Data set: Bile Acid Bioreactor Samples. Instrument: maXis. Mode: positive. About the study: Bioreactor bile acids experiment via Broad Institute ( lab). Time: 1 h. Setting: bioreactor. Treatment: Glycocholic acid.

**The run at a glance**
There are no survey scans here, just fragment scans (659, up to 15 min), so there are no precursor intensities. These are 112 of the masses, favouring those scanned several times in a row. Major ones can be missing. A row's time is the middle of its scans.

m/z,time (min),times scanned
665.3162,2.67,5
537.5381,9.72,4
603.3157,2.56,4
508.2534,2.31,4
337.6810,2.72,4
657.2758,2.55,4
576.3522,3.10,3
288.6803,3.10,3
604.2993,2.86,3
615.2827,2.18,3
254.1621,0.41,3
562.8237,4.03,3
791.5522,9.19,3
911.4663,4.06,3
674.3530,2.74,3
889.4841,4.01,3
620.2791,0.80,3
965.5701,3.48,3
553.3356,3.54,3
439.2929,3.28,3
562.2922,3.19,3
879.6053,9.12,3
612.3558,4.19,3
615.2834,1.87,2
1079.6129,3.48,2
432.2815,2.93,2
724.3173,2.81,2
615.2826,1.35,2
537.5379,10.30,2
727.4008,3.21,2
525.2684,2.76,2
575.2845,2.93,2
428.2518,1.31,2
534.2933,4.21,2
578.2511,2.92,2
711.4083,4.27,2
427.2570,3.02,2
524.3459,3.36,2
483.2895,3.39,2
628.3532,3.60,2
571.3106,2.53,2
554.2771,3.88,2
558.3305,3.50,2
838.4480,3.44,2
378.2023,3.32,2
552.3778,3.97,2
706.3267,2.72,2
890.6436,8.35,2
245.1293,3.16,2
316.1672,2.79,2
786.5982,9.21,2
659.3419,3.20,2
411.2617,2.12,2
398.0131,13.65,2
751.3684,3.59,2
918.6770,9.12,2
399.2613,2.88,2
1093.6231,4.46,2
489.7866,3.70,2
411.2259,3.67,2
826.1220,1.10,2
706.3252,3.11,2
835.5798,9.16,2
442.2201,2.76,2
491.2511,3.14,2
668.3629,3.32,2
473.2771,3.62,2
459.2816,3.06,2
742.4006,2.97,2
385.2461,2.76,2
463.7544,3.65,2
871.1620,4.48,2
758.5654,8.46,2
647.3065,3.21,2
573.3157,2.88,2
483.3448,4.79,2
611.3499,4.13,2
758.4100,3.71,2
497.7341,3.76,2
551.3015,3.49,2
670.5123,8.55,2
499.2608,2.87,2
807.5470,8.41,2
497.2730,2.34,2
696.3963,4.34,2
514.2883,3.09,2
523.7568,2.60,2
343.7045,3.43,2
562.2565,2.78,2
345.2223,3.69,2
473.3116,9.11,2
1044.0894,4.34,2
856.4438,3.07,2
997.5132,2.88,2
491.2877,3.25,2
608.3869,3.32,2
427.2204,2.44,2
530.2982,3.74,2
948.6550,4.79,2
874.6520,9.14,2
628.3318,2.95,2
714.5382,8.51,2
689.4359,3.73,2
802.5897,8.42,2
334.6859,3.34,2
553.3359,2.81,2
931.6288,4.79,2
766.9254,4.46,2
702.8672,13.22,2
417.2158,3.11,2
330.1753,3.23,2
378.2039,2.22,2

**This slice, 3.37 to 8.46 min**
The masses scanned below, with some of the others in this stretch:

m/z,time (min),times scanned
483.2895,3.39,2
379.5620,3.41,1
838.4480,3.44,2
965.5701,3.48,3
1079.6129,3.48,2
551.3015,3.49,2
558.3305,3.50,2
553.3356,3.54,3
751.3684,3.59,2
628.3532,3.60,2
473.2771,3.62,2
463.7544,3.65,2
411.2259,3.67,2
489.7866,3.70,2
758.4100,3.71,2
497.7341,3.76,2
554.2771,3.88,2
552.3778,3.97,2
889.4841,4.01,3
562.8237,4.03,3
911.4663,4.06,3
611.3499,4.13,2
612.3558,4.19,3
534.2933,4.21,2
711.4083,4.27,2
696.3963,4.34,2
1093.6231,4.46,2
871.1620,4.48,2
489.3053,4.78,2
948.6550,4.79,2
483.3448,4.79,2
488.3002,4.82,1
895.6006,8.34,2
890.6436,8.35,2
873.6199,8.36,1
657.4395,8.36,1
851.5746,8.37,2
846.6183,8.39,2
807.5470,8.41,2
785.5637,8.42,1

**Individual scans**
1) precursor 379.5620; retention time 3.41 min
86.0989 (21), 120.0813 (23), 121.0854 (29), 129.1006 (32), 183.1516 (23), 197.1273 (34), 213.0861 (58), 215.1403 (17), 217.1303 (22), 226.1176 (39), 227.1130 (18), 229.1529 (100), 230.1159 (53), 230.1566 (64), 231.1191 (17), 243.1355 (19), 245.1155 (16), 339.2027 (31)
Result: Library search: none. Formula: undetermined. Small ions: 121.0854 C5H13O3+.

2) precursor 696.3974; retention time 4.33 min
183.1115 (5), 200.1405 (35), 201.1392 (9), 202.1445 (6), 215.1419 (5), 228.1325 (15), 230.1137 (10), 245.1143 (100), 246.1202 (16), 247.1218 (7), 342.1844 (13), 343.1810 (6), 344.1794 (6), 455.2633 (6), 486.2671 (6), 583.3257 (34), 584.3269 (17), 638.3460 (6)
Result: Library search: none. Formula: undetermined.

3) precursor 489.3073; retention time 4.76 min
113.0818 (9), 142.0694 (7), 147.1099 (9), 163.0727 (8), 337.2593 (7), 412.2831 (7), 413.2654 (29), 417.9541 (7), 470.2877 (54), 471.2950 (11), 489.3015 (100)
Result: Tentatively glycocholic acid, CC(CCC(=O)NCC(=O)O)C1CCC2C3C(O)CC4CC(O)CCC4(C)C3CC(O)C12C (C26H43NO6, [M+Na]+). The selected precursor is its M+1 isotope peak. Confidence 0.56.

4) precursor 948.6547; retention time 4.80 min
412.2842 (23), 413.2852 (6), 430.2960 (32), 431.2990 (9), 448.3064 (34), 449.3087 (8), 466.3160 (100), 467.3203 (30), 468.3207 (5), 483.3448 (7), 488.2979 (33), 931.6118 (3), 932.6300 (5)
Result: Tentatively glycocholic acid, CC(CCC(=O)NCC(=O)O)C1CCC2C3C(O)CC4CC(O)CCC4(C)C3CC(O)C12C or a related isomer (C26H43NO6, [2M+NH4]+). This ion alone may not settle the call. Confidence 0.64.

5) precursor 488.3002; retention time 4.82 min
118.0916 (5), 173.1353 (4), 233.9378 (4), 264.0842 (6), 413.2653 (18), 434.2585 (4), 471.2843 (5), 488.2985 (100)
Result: Elutes with scan 4, and together they fit one molecule, C26H43NO6, as [2M+NH4]+ there and [M+Na]+ here. [M+Na]+ of C26H43NO6; probably glycocholic acid, CC(CCC(=O)NCC(=O)O)C1CCC2C3C(O)CC4CC(O)CCC4(C)C3CC(O)C12C or a near isomer. Confidence 0.87. Class: Steroids and steroid derivatives. This scan alone may not settle the call.
Peak formulas, by exact mass:
- 413.2653 C24H38NaO4+
- 488.2985 C26H43NNaO6+ (precursor)
Ranked candidates for C26H43NO6 [M+Na]+:
- 0.43 glycocholic acid, CC(CCC(=O)NCC(=O)O)C1CCC2C3C(O)CC4CC(O)CCC4(C)C3CC(O)C12C
- 0.06 CC(CCC(=O)NCC(=O)O)C1CCC2C3(O)CCC4CC(O)CCC4(C)C3CC(O)C12C
- 0.03 CC(CCC(=O)NCC(=O)O)C1CCC2C3CC(O)C4CC(O)CCC4(C)C3CC(O)C12C
- 0.48 not listed

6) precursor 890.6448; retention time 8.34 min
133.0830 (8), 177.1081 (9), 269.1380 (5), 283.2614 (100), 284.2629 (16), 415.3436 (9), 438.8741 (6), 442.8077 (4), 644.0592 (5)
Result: Tentatively CCCCCCCCCCCCCCCC(=O)OCCOCCOCCOCCOCCOCCOCCOCCOCCOCCOCCOCCOCCOCCO or a related isomer (C44H88O16, [M+NH4]+). This scan alone may not settle the call. Confidence 0.69.
Peak formulas, by exact mass:
- 269.1380 C14H21O5+
- 283.2614 C18H35O2+
- 415.3436 C24H47O5+

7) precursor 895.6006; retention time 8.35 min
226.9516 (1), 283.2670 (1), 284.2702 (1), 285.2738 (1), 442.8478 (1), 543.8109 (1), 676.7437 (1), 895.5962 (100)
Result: Elutes with scan 6, and the two masses fit one molecule, C44H88O16, as [M+NH4]+ there and [M+Na]+ here. The ion is then C44H88NaO16+.

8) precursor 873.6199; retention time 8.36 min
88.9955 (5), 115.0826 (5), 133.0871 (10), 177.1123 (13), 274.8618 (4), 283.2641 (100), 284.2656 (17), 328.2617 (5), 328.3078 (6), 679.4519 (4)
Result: Elutes with scan 6, and the two masses fit one molecule, C44H88O16, as [M+NH4]+ there and [M+H]+ here. Tentatively CCCCCCCCCCCCCCCC(=O)OCCOCCOCCOCCOCCOCCOCCOCCOCCOCCOCCOCCOCCOCCO or a related isomer (C44H88O16, [M+H]+). Confidence 0.59.
Peak formulas, by exact mass:
- 133.0871 C6H13O3+
- 177.1123 C8H17O4+
- 283.2641 C18H35O2+

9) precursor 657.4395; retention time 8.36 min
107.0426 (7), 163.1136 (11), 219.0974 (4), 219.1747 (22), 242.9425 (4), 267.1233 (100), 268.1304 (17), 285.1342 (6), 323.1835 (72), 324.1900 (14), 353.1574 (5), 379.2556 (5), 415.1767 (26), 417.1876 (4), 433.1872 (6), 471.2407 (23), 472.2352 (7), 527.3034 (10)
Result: Tentatively CC(C)(C)c1cc(CCC(=O)OCC(CO)(CO)COC(=O)CCc2cc(C(C)(C)C)c(O)c(C(C)(C)C)c2)cc(C(C)(C)C)c1O (C39H60O8, [M+H]+). Confidence 0.63. Class: Benzene and substituted derivatives.
Peak formulas, by exact mass:
- 163.1136 C11H15O+
- 219.1747 C15H23O+
- 267.1233 C14H19O5+
- 285.1342 C14H21O6+
- 323.1835 C18H27O5+
- 415.1767 C23H27O7+
- 417.1876 C23H29O7+
- 433.1872 C23H29O8+
- 471.2407 C27H35O7+
- 527.3034 C31H43O7+
Ranked candidates for C39H60O8 [M+H]+:
- 0.63 CC(C)(C)c1cc(CCC(=O)OCC(CO)(CO)COC(=O)CCc2cc(C(C)(C)C)c(O)c(C(C)(C)C)c2)cc(C(C)(C)C)c1O
- 0.07 CC(C)(C)c1cc(CCC(=O)OCC(C)(COC(=O)CCc2cc(C(C)(C)C)c(O)c(C(C)(C)C)c2)C(O)O)cc(C(C)(C)C)c1O
- 0.30 not listed

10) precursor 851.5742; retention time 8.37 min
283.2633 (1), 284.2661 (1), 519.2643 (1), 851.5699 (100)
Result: Best ion formula, uncertain: C42H84NaO15+. This ion alone may not settle the call. Confidence 0.88.
Peak formulas, by exact mass:
- 283.2633 C18H35O2+
- 519.2643 C21H43O14+
- 851.5699 C42H84NaO15+ (precursor)

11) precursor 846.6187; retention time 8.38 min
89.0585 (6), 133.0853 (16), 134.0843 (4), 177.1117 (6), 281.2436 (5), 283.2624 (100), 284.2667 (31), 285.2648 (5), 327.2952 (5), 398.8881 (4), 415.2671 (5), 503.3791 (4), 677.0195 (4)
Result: [M+NH4]+ of C42H84O15; probably CCCCCCCCCCCCCCCC(=O)OCCOCCOCCOCCOCCOCCOCCOCCOCCOCCOCCOCCOCCO or a near isomer. Confidence 0.72. Class: Fatty Acyls.
Peak formulas, by exact mass:
- 89.0585 C4H9O2+
- 133.0853 C6H13O3+
- 177.1117 C8H17O4+
- 283.2624 C18H35O2+

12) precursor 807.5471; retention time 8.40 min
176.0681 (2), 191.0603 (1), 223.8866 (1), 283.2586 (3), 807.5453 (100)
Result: The ion is C40H80NaO14+. This ion alone may not settle the call.

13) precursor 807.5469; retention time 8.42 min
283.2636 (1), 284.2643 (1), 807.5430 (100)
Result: Tentatively CCCCCCCCCCCCCCCC(=O)OCCOCCOCCOCCOCCOCCOCCOCCOCCOCCOCCOCCO or a related isomer (C40H80O14, [M+Na]+). This ion alone may not settle the call. Confidence 0.62.
Peak formulas, by exact mass:
- 283.2636 C18H35O2+
- 807.5430 C40H80NaO14+ (precursor)

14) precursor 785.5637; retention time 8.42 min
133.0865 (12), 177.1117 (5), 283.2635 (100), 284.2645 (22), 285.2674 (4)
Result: Comes out with scan 13, and the two masses fit one molecule, C40H80O14, as [M+Na]+ there and [M+H]+ here. Tentatively CCCCCCCCCCCCCCCC(=O)OCCOCCOCCOCCOCCOCCOCCOCCOCCOCCOCCOCCO or a related isomer (C40H80O14, [M+H]+). Confidence 0.67.
Peak formulas, by exact mass:
- 133.0865 C6H13O3+
- 177.1117 C8H17O4+
- 283.2635 C18H35O2+

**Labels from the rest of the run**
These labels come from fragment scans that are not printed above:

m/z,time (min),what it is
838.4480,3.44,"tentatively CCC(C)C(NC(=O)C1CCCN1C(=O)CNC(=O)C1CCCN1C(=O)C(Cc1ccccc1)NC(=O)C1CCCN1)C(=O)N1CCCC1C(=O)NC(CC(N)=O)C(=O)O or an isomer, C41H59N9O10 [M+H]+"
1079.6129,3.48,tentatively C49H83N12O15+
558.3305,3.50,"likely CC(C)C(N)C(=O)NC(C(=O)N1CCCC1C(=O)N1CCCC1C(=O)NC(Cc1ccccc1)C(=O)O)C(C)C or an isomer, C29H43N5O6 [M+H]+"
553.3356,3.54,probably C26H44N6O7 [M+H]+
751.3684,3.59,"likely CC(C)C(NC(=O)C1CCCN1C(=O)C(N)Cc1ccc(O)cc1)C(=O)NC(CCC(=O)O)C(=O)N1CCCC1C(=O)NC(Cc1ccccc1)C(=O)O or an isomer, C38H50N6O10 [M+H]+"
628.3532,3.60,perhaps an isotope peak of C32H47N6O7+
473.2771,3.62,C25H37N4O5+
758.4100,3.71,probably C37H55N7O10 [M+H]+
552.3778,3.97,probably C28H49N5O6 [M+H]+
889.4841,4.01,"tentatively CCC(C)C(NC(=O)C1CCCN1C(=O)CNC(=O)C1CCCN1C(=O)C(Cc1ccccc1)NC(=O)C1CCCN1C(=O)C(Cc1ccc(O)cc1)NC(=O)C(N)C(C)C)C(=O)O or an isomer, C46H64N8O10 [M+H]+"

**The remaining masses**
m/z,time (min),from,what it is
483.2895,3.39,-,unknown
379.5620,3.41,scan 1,unknown
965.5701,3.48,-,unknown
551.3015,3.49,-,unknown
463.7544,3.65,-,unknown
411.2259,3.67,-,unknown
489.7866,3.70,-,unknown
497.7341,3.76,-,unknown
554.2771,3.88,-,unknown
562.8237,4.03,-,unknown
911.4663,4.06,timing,probably [M+Na]+ of the molecule that gives 889.4841 (C46H64N8O10)
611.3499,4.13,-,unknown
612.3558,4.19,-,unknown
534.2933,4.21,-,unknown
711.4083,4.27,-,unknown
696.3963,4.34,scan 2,unknown
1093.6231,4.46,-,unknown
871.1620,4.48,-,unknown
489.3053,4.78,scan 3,perhaps an isotope peak of C26H43NNaO6+
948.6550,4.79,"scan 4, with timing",probably [2M+NH4]+ of the molecule that gives 488.3002 (likely glycocholic acid or an isomer)
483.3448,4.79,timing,probably [M+NH4]+ of the molecule that gives 488.3002 (likely glycocholic acid or an isomer)
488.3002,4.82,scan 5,"likely glycocholic acid or an isomer, C26H43NO6 [M+Na]+"
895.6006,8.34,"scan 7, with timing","probably [M+Na]+ of the molecule that gives 873.6199 (C44H88O16), usually a lab contaminant"
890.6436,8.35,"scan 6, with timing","probably [M+NH4]+ of the molecule that gives 873.6199 (C44H88O16), usually a lab contaminant"
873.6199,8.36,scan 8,"tentatively CCCCCCCCCCCCCCCC(=O)OCCOCCOCCOCCOCCOCCOCCOCCOCCOCCOCCOCCOCCOCCO or an isomer, C44H88O16 [M+H]+, usually a lab contaminant"
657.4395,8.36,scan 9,"tentatively CC(C)(C)c1cc(CCC(=O)OCC(CO)(CO)COC(=O)CCc2cc(C(C)(C)C)c(O)c(C(C)(C)C)c2)cc(C(C)(C)C)c1O, C39H60O8 [M+H]+, usually a lab contaminant"
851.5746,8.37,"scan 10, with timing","probably [M+Na]+ of the molecule that gives 846.6183 (C42H84O15), usually a lab contaminant"
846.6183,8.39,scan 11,"likely CCCCCCCCCCCCCCCC(=O)OCCOCCOCCOCCOCCOCCOCCOCCOCCOCCOCCOCCOCCO or an isomer, C42H84O15 [M+NH4]+, usually a lab contaminant"
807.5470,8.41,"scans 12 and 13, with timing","probably [M+Na]+ of the molecule that gives 785.5637 (C40H80O14), usually a lab contaminant"
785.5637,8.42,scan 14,"tentatively CCCCCCCCCCCCCCCC(=O)OCCOCCOCCOCCOCCOCCOCCOCCOCCOCCOCCOCCO or an isomer, C40H80O14 [M+H]+, usually a lab contaminant"

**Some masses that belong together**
- At 4.01 min, 2 masses probably come from one molecule, tentatively CCC(C)C(NC(=O)C1CCCN1C(=O)CNC(=O)C1CCCN1C(=O)C(Cc1ccccc1)NC(=O)C1CCCN1C(=O)C(Cc1ccc(O)cc1)NC(=O)C(N)C(C)C)C(=O)O or an isomer (C46H64N8O10): 889.4841 [M+H]+ and 911.4663 [M+Na]+.
- At 4.82 min, 3 masses probably come from one molecule, likely glycocholic acid or an isomer (C26H43NO6): 488.3002 [M+Na]+, 483.3448 [M+NH4]+ and 948.6550 [2M+NH4]+.
- At 8.36 min, 3 masses probably come from one molecule, tentatively CCCCCCCCCCCCCCCC(=O)OCCOCCOCCOCCOCCOCCOCCOCCOCCOCCOCCOCCOCCOCCO or an isomer (C44H88O16), usually a lab contaminant: 873.6199 [M+H]+, 895.6006 [M+Na]+ and 890.6436 [M+NH4]+.
- At 8.39 min, 2 masses probably come from one molecule, likely CCCCCCCCCCCCCCCC(=O)OCCOCCOCCOCCOCCOCCOCCOCCOCCOCCOCCOCCOCCO or an isomer (C42H84O15), usually a lab contaminant: 846.6183 [M+NH4]+ and 851.5746 [M+Na]+.
- At 8.42 min, 2 masses probably come from one molecule, tentatively CCCCCCCCCCCCCCCC(=O)OCCOCCOCCOCCOCCOCCOCCOCCOCCOCCOCCOCCO or an isomer (C40H80O14), usually a lab contaminant: 785.5637 [M+H]+ and 807.5470 [M+Na]+.